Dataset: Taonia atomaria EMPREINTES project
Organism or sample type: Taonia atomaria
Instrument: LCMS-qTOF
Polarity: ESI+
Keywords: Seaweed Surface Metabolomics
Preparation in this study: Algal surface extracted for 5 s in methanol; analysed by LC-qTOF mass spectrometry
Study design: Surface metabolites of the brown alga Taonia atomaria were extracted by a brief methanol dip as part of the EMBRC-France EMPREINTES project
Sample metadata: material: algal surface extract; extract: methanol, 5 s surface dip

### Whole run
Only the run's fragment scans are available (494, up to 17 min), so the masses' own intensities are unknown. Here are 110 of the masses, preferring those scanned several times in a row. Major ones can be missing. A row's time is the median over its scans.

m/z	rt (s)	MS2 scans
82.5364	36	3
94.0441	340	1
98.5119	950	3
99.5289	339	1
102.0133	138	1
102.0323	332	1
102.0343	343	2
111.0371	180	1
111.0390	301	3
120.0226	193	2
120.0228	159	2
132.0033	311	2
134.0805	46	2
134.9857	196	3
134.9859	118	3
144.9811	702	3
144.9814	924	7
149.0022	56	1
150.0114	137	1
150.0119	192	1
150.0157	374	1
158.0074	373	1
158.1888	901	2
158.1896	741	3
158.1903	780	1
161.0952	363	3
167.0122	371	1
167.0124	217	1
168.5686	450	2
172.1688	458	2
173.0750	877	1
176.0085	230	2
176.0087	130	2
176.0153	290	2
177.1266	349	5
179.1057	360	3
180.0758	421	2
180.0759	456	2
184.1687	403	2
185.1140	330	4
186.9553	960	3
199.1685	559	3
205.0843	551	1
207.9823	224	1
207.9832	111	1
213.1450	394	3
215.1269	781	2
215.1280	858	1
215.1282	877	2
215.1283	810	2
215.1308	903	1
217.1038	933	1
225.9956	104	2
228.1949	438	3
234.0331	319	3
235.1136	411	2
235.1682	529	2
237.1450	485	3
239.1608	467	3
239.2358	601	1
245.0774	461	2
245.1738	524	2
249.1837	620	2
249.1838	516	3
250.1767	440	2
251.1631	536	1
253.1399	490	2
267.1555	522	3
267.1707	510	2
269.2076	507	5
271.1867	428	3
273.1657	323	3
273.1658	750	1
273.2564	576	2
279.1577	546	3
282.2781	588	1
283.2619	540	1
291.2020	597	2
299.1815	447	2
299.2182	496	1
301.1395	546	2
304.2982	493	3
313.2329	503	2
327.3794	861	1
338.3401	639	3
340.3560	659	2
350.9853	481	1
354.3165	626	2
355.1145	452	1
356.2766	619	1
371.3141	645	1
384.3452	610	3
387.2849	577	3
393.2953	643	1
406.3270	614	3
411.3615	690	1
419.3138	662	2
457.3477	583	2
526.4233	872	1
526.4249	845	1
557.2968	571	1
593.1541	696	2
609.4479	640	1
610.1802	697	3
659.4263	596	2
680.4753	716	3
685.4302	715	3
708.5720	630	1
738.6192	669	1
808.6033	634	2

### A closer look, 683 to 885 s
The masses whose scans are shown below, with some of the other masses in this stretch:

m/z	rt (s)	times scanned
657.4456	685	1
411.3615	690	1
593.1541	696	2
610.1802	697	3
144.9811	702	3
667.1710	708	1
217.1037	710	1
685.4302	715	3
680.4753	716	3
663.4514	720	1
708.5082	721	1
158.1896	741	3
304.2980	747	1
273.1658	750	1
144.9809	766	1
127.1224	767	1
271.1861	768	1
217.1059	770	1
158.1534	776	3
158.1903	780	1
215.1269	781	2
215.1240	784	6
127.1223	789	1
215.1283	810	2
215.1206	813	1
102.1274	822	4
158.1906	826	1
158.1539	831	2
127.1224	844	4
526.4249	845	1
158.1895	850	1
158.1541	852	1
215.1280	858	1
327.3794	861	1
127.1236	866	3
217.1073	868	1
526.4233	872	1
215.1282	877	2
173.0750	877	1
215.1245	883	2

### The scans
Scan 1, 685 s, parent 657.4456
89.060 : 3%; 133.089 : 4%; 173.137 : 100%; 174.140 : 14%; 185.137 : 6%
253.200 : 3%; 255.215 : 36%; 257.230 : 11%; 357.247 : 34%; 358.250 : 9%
Ion formula C43H61O5+; adduct and structure open. This scan alone may not settle the call. Some main peaks are unassigned, so the spectrum may be mixed.

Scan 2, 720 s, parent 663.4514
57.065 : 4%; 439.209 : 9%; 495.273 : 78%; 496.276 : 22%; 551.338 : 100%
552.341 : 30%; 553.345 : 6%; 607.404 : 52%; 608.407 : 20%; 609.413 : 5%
Ion formula C42H64O4P+; adduct and structure open. This scan alone may not settle the call. Some main peaks are unassigned, so the spectrum may be mixed.

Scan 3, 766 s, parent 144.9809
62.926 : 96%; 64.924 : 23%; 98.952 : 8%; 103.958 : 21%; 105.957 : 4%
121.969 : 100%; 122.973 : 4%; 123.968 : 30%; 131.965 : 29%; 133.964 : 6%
Likely inorganic or metal-containing ion. Estimated probability 0.80.

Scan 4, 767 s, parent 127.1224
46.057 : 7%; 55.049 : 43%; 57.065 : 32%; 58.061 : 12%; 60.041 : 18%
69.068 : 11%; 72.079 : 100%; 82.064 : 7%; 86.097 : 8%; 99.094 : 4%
Tentative composition C7H15N2+. This scan alone may not settle the call. Some main peaks are unassigned, so the spectrum may be mixed.

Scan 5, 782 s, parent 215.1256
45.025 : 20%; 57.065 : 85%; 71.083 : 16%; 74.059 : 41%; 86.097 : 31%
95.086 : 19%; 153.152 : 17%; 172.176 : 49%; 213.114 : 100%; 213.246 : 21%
No confident match or formula.

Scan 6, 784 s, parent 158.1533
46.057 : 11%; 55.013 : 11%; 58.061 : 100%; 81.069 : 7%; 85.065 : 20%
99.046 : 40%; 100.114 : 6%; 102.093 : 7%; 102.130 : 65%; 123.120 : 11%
Tentative composition C9H20NO+. This scan alone may not settle the call.

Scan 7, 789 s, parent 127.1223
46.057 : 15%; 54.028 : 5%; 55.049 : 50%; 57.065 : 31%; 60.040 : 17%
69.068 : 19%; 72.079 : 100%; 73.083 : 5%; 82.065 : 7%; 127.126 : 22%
Tentative composition C7H15N2+. This scan alone may not settle the call. Some main peaks are unassigned, so the spectrum may be mixed.

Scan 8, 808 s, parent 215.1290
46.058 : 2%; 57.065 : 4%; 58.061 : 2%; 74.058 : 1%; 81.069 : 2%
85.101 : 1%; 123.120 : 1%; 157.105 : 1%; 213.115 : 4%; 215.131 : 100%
Unknown.

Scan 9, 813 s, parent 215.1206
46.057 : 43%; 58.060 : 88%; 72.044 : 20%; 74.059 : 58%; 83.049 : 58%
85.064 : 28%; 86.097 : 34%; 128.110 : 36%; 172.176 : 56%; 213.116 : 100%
No annotation.

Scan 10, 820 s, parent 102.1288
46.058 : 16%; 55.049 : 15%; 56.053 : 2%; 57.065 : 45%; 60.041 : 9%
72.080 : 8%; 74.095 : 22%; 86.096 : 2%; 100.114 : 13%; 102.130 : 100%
Not annotated.

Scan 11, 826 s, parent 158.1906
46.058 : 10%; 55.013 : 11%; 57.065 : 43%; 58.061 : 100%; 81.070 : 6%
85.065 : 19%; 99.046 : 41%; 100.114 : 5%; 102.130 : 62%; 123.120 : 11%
Precursor loses C4H8 to 102.130.

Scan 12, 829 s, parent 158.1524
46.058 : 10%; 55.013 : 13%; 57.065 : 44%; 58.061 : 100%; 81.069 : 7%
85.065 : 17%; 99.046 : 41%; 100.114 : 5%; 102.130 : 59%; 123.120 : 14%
Tentative composition C9H20NO+. This scan alone may not settle the call. Some main peaks are unassigned, so the spectrum may be mixed.

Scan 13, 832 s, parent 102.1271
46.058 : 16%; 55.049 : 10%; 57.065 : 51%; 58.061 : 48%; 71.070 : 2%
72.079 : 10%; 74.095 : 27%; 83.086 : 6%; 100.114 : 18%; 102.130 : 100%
Precursor loses C2H4 to 74.095.

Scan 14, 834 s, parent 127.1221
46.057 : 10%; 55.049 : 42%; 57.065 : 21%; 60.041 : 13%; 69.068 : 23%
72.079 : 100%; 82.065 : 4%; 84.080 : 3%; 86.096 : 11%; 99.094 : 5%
Tentative composition C7H15N2+. This scan alone may not settle the call.

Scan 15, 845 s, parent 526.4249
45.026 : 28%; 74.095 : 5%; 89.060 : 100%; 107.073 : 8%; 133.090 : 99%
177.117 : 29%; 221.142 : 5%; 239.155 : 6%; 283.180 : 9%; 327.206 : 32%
No confident match or formula.

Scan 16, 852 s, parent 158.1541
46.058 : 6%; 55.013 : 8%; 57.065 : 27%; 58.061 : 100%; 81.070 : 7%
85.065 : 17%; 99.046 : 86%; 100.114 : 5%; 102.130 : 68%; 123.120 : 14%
Tentative composition C9H20NO+. This scan alone may not settle the call.

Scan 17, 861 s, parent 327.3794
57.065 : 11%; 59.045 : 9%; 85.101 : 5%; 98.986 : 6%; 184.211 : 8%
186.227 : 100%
Tentative composition C22H48N+. What was isolated is the M+1 isotope of that ion.

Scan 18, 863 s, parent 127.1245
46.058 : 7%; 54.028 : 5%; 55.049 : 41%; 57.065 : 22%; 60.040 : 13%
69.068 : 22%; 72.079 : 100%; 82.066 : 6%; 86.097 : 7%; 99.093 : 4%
Not annotated.

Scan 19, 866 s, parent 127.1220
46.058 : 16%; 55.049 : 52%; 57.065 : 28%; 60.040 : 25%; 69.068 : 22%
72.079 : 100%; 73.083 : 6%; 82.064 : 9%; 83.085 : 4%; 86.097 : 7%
Tentative composition C7H15N2+. This scan alone may not settle the call. Some main peaks are unassigned, so the spectrum may be mixed.

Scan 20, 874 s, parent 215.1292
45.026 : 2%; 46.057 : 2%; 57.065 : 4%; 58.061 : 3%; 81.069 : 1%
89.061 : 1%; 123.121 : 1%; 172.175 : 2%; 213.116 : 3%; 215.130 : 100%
Not annotated.

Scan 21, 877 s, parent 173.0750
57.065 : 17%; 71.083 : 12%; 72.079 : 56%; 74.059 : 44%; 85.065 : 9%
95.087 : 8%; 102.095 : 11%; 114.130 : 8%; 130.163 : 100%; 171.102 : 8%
Not annotated.

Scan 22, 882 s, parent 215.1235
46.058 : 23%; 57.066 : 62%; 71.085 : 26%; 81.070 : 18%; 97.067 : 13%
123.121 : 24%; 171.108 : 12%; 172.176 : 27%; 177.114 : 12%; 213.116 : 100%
Not annotated.

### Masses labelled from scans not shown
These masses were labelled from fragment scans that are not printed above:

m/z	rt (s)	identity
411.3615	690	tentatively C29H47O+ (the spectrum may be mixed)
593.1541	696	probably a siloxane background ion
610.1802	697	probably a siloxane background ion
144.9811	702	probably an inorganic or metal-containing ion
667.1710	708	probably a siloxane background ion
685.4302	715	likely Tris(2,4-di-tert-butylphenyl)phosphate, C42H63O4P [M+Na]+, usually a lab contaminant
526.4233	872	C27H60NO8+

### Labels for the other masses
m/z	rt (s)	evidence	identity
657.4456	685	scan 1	probably C43H61O5+ (the spectrum may be mixed)
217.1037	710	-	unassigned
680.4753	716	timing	probably [M+NH4]+ of the molecule that gives 685.4302 (likely Tris(2,4-di-tert-butylphenyl)phosphate), usually a lab contaminant
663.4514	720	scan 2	probably C42H64O4P+ (the spectrum may be mixed)
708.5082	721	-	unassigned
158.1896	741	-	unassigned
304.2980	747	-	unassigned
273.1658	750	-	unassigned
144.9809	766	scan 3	probably an inorganic or metal-containing ion
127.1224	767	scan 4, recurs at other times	tentatively C7H15N2+ (the spectrum may be mixed) (perhaps background, or a peak's tail)
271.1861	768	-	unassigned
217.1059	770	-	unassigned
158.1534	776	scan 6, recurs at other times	tentatively C9H20NO+ (perhaps background, or a peak's tail)
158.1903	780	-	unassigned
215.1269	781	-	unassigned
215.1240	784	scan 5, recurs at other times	unassigned (perhaps background, or a peak's tail)
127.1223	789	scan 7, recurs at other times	tentatively C7H15N2+ (the spectrum may be mixed) (perhaps background, or a peak's tail)
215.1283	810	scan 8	unassigned
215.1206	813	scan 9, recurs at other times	unassigned (perhaps background, or a peak's tail)
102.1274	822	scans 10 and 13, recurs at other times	unassigned (perhaps background, or a peak's tail)
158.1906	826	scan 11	unassigned
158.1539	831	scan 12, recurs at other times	tentatively C9H20NO+ (the spectrum may be mixed) (perhaps background, or a peak's tail)
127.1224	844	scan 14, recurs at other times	tentatively C7H15N2+ (perhaps background, or a peak's tail)
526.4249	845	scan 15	unassigned
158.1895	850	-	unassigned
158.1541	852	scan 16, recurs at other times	tentatively C9H20NO+ (perhaps background, or a peak's tail)
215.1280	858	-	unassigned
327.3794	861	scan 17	perhaps an isotope peak of C22H48N+
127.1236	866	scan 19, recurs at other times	tentatively C7H15N2+ (the spectrum may be mixed) (perhaps background, or a peak's tail)
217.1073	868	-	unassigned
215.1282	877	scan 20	unassigned
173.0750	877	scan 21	unassigned
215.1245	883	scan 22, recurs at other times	unassigned (perhaps background, or a peak's tail)

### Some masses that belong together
- At 715 s, 2 masses probably come from one molecule, likely Tris(2,4-di-tert-butylphenyl)phosphate (C42H63O4P), usually a lab contaminant: 685.4302 [M+Na]+ and 680.4753 [M+NH4]+.